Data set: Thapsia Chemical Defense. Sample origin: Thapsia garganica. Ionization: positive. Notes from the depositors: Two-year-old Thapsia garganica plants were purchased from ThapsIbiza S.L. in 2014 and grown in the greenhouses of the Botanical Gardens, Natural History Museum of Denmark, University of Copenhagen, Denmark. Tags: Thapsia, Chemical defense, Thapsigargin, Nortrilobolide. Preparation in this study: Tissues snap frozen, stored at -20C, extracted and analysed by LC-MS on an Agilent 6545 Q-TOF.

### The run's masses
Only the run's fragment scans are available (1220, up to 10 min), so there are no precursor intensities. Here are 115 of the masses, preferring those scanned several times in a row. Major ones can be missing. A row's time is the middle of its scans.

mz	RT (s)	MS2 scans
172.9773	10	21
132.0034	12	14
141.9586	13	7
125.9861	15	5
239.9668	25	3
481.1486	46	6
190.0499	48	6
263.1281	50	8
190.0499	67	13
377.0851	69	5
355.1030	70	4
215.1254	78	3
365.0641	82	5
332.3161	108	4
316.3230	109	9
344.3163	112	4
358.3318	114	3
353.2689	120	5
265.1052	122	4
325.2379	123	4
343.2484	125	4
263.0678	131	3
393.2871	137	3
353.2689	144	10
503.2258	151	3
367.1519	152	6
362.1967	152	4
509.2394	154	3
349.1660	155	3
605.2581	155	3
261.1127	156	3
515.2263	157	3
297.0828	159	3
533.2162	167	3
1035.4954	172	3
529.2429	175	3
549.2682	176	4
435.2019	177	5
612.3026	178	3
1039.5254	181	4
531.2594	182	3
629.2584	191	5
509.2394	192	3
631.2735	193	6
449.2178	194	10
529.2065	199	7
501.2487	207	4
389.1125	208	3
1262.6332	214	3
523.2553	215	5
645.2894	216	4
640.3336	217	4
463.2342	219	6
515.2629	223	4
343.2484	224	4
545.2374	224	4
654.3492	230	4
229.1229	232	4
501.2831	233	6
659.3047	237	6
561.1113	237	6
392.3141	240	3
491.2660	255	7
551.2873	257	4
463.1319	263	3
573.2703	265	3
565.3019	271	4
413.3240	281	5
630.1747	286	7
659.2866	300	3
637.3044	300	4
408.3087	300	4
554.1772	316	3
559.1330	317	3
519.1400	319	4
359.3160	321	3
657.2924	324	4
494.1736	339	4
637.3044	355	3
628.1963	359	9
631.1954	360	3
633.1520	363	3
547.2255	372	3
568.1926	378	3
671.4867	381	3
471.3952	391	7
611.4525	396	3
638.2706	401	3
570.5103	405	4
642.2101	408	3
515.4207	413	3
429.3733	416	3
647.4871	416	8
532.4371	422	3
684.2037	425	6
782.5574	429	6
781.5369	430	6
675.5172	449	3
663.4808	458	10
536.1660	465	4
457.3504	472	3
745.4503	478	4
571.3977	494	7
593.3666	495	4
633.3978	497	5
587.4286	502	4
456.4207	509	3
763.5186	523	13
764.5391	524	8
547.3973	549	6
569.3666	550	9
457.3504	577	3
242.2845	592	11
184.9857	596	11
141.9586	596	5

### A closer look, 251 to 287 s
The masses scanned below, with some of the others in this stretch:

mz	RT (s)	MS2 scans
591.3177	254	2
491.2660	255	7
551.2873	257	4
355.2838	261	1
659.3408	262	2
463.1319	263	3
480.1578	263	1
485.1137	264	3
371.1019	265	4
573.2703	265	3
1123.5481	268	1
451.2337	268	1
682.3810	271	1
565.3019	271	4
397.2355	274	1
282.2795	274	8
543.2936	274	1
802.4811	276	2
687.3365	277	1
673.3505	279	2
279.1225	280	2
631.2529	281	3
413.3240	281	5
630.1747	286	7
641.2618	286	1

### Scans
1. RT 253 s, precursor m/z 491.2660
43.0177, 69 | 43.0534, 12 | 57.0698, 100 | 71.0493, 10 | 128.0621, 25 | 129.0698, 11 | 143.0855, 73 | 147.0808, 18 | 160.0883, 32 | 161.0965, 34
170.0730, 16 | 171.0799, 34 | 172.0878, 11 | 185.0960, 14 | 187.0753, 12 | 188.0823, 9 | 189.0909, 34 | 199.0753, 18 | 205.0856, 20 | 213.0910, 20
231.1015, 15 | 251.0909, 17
Ion formula C27H39O8+; adduct and structure open. (p = 0.93).
Fragment ions:
43.0177 C2H3O+
43.0534 C3H7+
57.0698 C4H9+
71.0493 C4H7O+
128.0621 C10H8+•
129.0698 C10H9+
143.0855 C11H11+
147.0808 C10H11O+
160.0883 C11H12O+•
161.0965 C11H13O+
170.0730 C12H10O+•
171.0799 C12H11O+
172.0878 C12H12O+•
185.0960 C13H13O+
187.0753 C12H11O2+
189.0909 C12H13O2+
199.0753 C13H11O2+
205.0856 C12H13O3+
213.0910 C14H13O2+
231.1015 C14H15O3+
251.0909 C13H15O5+

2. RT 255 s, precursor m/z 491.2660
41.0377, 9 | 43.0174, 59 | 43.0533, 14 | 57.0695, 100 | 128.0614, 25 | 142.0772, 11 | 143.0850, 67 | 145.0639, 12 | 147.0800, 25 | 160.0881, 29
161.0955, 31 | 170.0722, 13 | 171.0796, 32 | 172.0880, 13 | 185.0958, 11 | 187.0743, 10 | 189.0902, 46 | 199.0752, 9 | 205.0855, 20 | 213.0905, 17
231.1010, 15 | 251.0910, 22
Ion formula C27H39O8+; adduct and structure open. (p = 0.93).
Fragment ions:
41.0377 C3H5+
43.0174 C2H3O+
43.0533 C3H7+
57.0695 C4H9+
128.0614 C10H8+•
142.0772 C11H10+•
143.0850 C11H11+
145.0639 C10H9O+
147.0800 C10H11O+
160.0881 C11H12O+•
161.0955 C11H13O+
170.0722 C12H10O+•
171.0796 C12H11O+
172.0880 C12H12O+•
185.0958 C13H13O+
187.0743 C12H11O2+
189.0902 C12H13O2+
199.0752 C13H11O2+
205.0855 C12H13O3+
213.0905 C14H13O2+
231.1010 C14H15O3+
251.0910 C13H15O5+

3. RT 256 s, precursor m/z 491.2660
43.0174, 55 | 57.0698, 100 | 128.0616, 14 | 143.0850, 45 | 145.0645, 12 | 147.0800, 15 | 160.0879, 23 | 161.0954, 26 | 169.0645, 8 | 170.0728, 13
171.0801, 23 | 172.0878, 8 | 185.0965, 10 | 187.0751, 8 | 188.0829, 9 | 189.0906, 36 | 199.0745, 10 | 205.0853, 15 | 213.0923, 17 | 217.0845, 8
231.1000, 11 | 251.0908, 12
Ion formula C27H39O8+; adduct and structure open. (p = 0.93).
Fragment ions:
43.0174 C2H3O+
57.0698 C4H9+
128.0616 C10H8+•
143.0850 C11H11+
145.0645 C10H9O+
147.0800 C10H11O+
160.0879 C11H12O+•
161.0954 C11H13O+
169.0645 C12H9O+
170.0728 C12H10O+•
171.0801 C12H11O+
185.0965 C13H13O+
187.0751 C12H11O2+
189.0906 C12H13O2+
199.0745 C13H11O2+
205.0853 C12H13O3+
217.0845 C13H13O3+
231.1000 C14H15O3+
251.0908 C13H15O5+

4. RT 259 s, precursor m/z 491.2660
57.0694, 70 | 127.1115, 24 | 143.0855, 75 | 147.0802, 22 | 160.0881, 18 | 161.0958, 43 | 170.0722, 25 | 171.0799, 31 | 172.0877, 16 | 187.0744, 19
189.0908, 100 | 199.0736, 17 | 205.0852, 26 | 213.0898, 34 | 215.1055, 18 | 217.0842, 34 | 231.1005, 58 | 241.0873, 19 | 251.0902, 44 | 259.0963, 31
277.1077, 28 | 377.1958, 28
Likely formula C27H38O8 ([M+H]+, ion C27H39O8+). A better scan would help confirm this. (p = 0.76).
Fragment ions:
57.0694 C4H9+
127.1115 C8H15O+
143.0855 C11H11+
147.0802 C10H11O+
160.0881 C11H12O+•
161.0958 C11H13O+
170.0722 C12H10O+•
171.0799 C12H11O+
172.0877 C12H12O+•
187.0744 C12H11O2+
189.0908 C12H13O2+
199.0736 C13H11O2+
205.0852 C12H13O3+
213.0898 C14H13O2+
215.1055 C14H15O2+
217.0842 C13H13O3+
231.1005 C14H15O3+
251.0902 C13H15O5+
259.0963 C15H15O4+
277.1077 C15H17O5+
377.1958 C21H29O6+

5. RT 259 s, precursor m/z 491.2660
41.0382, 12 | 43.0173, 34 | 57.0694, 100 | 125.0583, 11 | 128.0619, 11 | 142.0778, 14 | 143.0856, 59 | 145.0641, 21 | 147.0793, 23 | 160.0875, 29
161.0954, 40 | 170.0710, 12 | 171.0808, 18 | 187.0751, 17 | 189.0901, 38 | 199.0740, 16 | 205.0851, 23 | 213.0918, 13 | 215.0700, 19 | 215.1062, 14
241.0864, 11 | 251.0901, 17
Ion formula C27H39O8+; adduct and structure open. (p = 0.93).
Fragment ions:
41.0382 C3H5+
43.0173 C2H3O+
57.0694 C4H9+
125.0583 C7H9O2+
128.0619 C10H8+•
142.0778 C11H10+•
143.0856 C11H11+
145.0641 C10H9O+
147.0793 C10H11O+
160.0875 C11H12O+•
161.0954 C11H13O+
170.0710 C12H10O+•
171.0808 C12H11O+
187.0751 C12H11O2+
189.0901 C12H13O2+
199.0740 C13H11O2+
205.0851 C12H13O3+
213.0918 C14H13O2+
215.0700 C13H11O3+
215.1062 C14H15O2+
241.0864 C15H13O3+
251.0901 C13H15O5+

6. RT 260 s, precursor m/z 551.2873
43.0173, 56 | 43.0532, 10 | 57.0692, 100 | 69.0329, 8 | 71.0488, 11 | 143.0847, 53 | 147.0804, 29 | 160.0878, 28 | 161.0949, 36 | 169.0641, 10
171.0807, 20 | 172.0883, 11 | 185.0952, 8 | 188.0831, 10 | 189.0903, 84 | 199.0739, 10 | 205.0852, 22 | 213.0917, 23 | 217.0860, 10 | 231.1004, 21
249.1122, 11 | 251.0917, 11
Likely formula C29H42O10 ([M+H]+, ion C29H43O10+). (p = 0.80).
Fragment ions:
43.0173 C2H3O+
43.0532 C3H7+
57.0692 C4H9+
69.0329 C4H5O+
71.0488 C4H7O+
143.0847 C11H11+
147.0804 C10H11O+
160.0878 C11H12O+•
161.0949 C11H13O+
169.0641 C12H9O+
171.0807 C12H11O+
172.0883 C12H12O+•
185.0952 C13H13O+
189.0903 C12H13O2+
199.0739 C13H11O2+
205.0852 C12H13O3+
213.0917 C14H13O2+
217.0860 C13H13O3+
231.1004 C14H15O3+
249.1122 C14H17O4+
251.0917 C13H15O5+

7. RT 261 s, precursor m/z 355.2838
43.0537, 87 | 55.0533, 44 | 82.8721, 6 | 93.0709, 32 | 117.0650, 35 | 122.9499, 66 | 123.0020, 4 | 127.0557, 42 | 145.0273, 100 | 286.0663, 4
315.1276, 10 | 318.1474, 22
Ion formula C21H39O4+; adduct and structure open.

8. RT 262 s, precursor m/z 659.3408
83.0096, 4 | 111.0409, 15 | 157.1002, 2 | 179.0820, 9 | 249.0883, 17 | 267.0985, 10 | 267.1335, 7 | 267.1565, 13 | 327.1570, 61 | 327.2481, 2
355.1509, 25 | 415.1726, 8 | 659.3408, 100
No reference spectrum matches. Formula candidates: C34H52NaO11+ 0.23.

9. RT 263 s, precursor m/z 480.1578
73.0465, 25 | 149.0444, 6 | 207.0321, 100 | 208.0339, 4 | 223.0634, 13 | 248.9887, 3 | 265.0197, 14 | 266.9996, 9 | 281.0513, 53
Reads as siloxane background ion. (p = 0.95)

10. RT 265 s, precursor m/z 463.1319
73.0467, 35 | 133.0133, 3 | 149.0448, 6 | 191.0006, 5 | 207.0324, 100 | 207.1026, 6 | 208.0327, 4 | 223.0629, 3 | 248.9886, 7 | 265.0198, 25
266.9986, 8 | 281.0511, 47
Reads as siloxane background ion. (p = 0.95)

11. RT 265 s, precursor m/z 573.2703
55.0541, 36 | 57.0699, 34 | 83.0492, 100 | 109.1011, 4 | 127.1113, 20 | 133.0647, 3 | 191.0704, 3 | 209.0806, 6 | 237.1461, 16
[M+Na]+ of C29H42O10, probably Neohelmanthicin B, CC=C(C)C(=O)OC(c1cc(OC)c2c(c1)OCO2)C(C)OC(=O)C(C)(O)C(C)OC(=O)CCCCCCC. (p = 0.77).
Structure candidates for C29H42O10 [M+Na]+, most likely first:
Neohelmanthicin B, CC=C(C)C(=O)OC(c1cc(OC)c2c(c1)OCO2)C(C)OC(=O)C(C)(O)C(C)OC(=O)CCCCCCC 0.77
something else 0.23
Fragment ions:
55.0541 C4H7+
57.0699 C4H9+
83.0492 C5H7O+
109.1011 C8H13+
127.1113 C8H15O+
209.0806 C11H13O4+

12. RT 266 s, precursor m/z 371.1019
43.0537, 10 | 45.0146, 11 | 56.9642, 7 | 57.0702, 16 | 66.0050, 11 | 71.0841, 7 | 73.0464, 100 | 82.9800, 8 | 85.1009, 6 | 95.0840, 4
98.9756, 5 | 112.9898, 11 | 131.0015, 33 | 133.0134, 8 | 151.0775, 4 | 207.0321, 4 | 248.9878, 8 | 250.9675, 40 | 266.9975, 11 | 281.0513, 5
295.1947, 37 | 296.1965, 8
Reads as metal adduct ion. (p = 0.90)

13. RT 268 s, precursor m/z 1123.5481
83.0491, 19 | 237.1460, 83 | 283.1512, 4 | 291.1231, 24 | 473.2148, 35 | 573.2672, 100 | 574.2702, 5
Comes out with scan 11, and the two masses fit one molecule, C29H42O10, as [M+Na]+ there and [2M+Na]+ here. So this ion is probably C58H84NaO20+.
Fragment ions:
83.0491 C5H7O+
237.1460 C12H22NaO3+
291.1231 C16H19O5+

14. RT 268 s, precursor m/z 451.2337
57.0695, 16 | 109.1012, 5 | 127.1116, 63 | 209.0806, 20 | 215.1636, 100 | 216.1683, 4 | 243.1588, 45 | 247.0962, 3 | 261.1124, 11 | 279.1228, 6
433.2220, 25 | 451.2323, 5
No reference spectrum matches. Formula candidates: C24H35O8+ 0.77; C25H31N4O4+ 0.14. The first would be C24H34O8 as [M+H]+. If C24H35O8+: assigned product ions: 433.2220 C24H33O7+, 279.1228 C15H19O5+, 261.1124 C15H17O4+, 243.1588 C13H23O4+, 215.1636 C12H23O3+, 209.0806 C11H13O4+, 127.1116 C8H15O+, 109.1012 C8H13+, 57.0695 C4H9+. Neutral losses: H2O to 433.2220.

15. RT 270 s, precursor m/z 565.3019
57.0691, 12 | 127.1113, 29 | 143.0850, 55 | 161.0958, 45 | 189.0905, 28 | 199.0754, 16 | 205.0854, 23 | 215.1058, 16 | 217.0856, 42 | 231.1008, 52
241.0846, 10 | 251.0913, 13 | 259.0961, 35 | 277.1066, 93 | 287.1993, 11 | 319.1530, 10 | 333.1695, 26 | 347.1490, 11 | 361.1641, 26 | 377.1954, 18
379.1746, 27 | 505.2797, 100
Likely formula C30H44O10 ([M+H]+, ion C30H45O10+). (p = 0.97).
Fragment ions:
57.0691 C4H9+
127.1113 C8H15O+
143.0850 C11H11+
161.0958 C11H13O+
189.0905 C12H13O2+
199.0754 C13H11O2+
205.0854 C12H13O3+
215.1058 C14H15O2+
217.0856 C13H13O3+
231.1008 C14H15O3+
241.0846 C15H13O3+
251.0913 C13H15O5+
259.0961 C15H15O4+
277.1066 C15H17O5+
287.1993 C19H27O2+
319.1530 C18H23O5+
333.1695 C19H25O5+
347.1490 C19H23O6+
361.1641 C20H25O6+
377.1954 C21H29O6+
379.1746 C20H27O7+
505.2797 C28H41O8+ (loss of C2H4O2)

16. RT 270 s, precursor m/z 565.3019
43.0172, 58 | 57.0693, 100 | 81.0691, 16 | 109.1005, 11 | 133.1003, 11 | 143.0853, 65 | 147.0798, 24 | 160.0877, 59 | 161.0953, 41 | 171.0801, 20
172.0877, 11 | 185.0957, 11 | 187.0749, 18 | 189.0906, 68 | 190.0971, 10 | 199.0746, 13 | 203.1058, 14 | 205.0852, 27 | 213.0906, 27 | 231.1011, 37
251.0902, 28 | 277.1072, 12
Ion formula C30H45O10+; adduct and structure open. (p = 0.99).
Fragment ions:
43.0172 C2H3O+
57.0693 C4H9+
81.0691 C6H9+
109.1005 C8H13+
133.1003 C10H13+
143.0853 C11H11+
147.0798 C10H11O+
160.0877 C11H12O+•
161.0953 C11H13O+
171.0801 C12H11O+
172.0877 C12H12O+•
185.0957 C13H13O+
187.0749 C12H11O2+
189.0906 C12H13O2+
190.0971 C12H14O2+•
199.0746 C13H11O2+
203.1058 C13H15O2+
205.0852 C12H13O3+
213.0906 C14H13O2+
231.1011 C14H15O3+
251.0902 C13H15O5+
277.1072 C15H17O5+

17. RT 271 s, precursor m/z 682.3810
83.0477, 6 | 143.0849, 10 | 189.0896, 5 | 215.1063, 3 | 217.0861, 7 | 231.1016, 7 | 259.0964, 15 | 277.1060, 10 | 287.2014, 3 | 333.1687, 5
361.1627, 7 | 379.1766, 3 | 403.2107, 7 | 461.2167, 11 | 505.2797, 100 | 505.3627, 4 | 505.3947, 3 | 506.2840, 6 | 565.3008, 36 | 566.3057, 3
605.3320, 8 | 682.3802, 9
[M+NH4]+ of C35H52O12; a weak lead is CC=C(C)C(=O)OC1C(C)=C2C(C1OC(=O)CCCCCCC)C(C)(OC(C)=O)CC(OC(=O)C(C)CC)C1(O)C2OC(=O)C1(C)O or something close to it. (p = 0.51). Likely class: Carboxylic acids and derivatives.
Structure candidates for C35H52O12 [M+NH4]+, most likely first:
CC=C(C)C(=O)OC1C(C)=C2C(C1OC(=O)CCCCCCC)C(C)(OC(C)=O)CC(OC(=O)C(C)CC)C1(O)C2OC(=O)C1(C)O 0.13
CC=C(C)C(=O)OC1C(C)=C2C(C1OC(=O)CCCC(C)CC)C(C)(OC(C)=O)CC(OC(=O)C(C)CC)C1(O)C2OC(=O)C1(C)O 0.05
something else 0.82
Fragment ions:
83.0477 C5H7O+
143.0849 C11H11+
189.0896 C12H13O2+
217.0861 C13H13O3+
231.1016 C14H15O3+
259.0964 C15H15O4+
277.1060 C15H17O5+
333.1687 C19H25O5+
361.1627 C20H25O6+
403.2107 C23H31O6+
461.2167 C25H33O8+
505.2797 C28H41O8+
565.3008 C30H45O10+
605.3320 C33H49O10+ (loss of C2H7NO2)
682.3802 C35H56NO12+ (precursor)

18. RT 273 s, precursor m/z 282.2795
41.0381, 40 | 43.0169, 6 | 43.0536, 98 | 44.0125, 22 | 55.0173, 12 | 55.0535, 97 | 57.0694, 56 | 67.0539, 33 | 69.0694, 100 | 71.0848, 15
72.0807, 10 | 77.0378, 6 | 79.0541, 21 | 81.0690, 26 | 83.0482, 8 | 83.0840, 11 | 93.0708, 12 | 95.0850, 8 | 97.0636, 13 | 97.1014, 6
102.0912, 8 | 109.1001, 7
Likely formula C18H35NO ([M+H]+, ion C18H36NO+). (p = 0.96).
Fragment ions:
41.0381 C3H5+
43.0169 C2H3O+
43.0536 C3H7+
44.0125 CH2NO+
55.0173 C3H3O+
55.0535 C4H7+
57.0694 C4H9+
67.0539 C5H7+
69.0694 C5H9+
71.0848 C5H11+
72.0807 C4H10N+
77.0378 C6H5+
79.0541 C6H7+
81.0690 C6H9+
83.0482 C5H7O+
95.0850 C7H11+
97.0636 C6H9O+
97.1014 C7H13+
102.0912 C5H12NO+
109.1001 C8H13+

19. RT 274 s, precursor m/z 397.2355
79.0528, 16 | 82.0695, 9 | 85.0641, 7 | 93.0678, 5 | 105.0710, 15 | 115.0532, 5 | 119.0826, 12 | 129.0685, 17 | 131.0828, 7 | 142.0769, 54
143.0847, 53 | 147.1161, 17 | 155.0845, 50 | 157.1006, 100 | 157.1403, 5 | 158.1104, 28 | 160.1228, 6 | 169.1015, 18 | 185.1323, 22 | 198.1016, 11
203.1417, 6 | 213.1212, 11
Ion formula probably C25H33O4+. (p = 0.57).
Fragment ions:
85.0641 C5H9O+
115.0532 C9H7+
129.0685 C10H9+
142.0769 C11H10+•
143.0847 C11H11+
147.1161 C11H15+
155.0845 C12H11+
157.1006 C12H13+
169.1015 C13H13+
185.1323 C14H17+
203.1417 C14H19O+

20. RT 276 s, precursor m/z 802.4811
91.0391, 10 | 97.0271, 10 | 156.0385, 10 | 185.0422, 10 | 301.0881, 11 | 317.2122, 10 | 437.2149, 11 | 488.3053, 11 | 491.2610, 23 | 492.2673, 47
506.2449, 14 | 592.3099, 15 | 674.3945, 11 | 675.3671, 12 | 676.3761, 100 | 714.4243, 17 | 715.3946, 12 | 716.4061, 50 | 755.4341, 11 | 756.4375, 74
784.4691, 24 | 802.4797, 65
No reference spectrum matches. Formula: undetermined. Neutral losses: H2O to 784.4691, C2H6O to 756.4375. Fragments with one fitting formula: 91.0391 C3H7O3+.

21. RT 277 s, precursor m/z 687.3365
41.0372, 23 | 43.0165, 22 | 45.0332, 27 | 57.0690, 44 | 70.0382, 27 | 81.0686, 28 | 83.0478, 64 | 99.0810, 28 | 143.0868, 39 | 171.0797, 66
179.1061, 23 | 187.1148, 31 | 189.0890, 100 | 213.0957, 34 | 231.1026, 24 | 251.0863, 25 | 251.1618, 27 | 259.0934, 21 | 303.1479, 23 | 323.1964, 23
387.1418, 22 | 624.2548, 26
Ion formula probably C35H52NaO12+. A better scan would help confirm this. (p = 0.79).
Fragment ions:
45.0332 C2H5O+
57.0690 C4H9+
81.0686 C6H9+
83.0478 C5H7O+
99.0810 C6H11O+
171.0797 C12H11O+
179.1061 C11H15O2+
189.0890 C10H14NaO2+
213.0957 C7H17O7+
231.1026 C14H15O3+
251.0863 C20H11+
259.0934 C13H16NaO4+
323.1964 C20H28NaO2+

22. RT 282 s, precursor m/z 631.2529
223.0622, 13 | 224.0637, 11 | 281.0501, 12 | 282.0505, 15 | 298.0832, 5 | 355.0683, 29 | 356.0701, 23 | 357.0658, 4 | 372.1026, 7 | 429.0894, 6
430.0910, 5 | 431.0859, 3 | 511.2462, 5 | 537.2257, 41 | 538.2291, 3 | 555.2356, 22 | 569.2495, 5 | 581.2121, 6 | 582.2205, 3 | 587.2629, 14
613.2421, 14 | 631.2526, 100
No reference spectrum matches. Formula: undetermined. Neutral losses: H2O to 613.2421, CO2 to 587.2629.

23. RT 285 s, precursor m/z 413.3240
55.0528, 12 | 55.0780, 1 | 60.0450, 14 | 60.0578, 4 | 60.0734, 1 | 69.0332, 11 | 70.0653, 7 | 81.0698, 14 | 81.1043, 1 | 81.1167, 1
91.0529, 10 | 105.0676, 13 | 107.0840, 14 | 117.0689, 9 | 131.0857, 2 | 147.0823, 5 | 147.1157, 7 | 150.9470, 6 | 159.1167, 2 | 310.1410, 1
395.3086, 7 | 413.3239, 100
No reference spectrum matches. Formula: undetermined. Fragments with one fitting formula: 159.1167 C12H15+, 131.0857 C10H11+, 81.0698 C6H9+, 70.0653 C4H8N+, 60.0450 C2H6NO+.

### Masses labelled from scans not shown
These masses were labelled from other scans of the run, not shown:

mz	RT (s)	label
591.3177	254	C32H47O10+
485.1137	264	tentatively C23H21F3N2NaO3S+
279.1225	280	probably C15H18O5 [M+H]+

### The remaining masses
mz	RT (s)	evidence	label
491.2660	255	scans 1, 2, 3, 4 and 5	probably C27H38O8 [M+H]+
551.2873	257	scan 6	probably C29H42O10 [M+H]+
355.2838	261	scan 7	probably C21H39O4+
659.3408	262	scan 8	unknown
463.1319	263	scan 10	probably a siloxane background ion
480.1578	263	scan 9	probably a siloxane background ion
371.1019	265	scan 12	probably a metal adduct ion
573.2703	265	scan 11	likely Neohelmanthicin B, C29H42O10 [M+Na]+
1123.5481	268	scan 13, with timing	probably [2M+Na]+ of the molecule that gives 573.2703 (likely Neohelmanthicin B)
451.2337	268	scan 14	unknown
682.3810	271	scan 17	tentatively CC=C(C)C(=O)OC1C(C)=C2C(C1OC(=O)CCCCCCC)C(C)(OC(C)=O)CC(OC(=O)C(C)CC)C1(O)C2OC(=O)C1(C)O or an isomer, C35H52O12 [M+NH4]+
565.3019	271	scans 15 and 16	probably C30H44O10 [M+H]+
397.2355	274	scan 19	tentatively C25H33O4+
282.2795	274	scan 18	probably C18H35NO [M+H]+
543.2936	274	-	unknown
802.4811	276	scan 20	unknown
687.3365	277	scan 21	tentatively C35H52NaO12+
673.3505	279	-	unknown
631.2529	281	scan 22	unknown
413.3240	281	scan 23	unknown
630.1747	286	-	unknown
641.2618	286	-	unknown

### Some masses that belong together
- At 265 s, 2 masses probably come from one molecule, likely Neohelmanthicin B (C29H42O10): 573.2703 [M+Na]+ and 1123.5481 [2M+Na]+.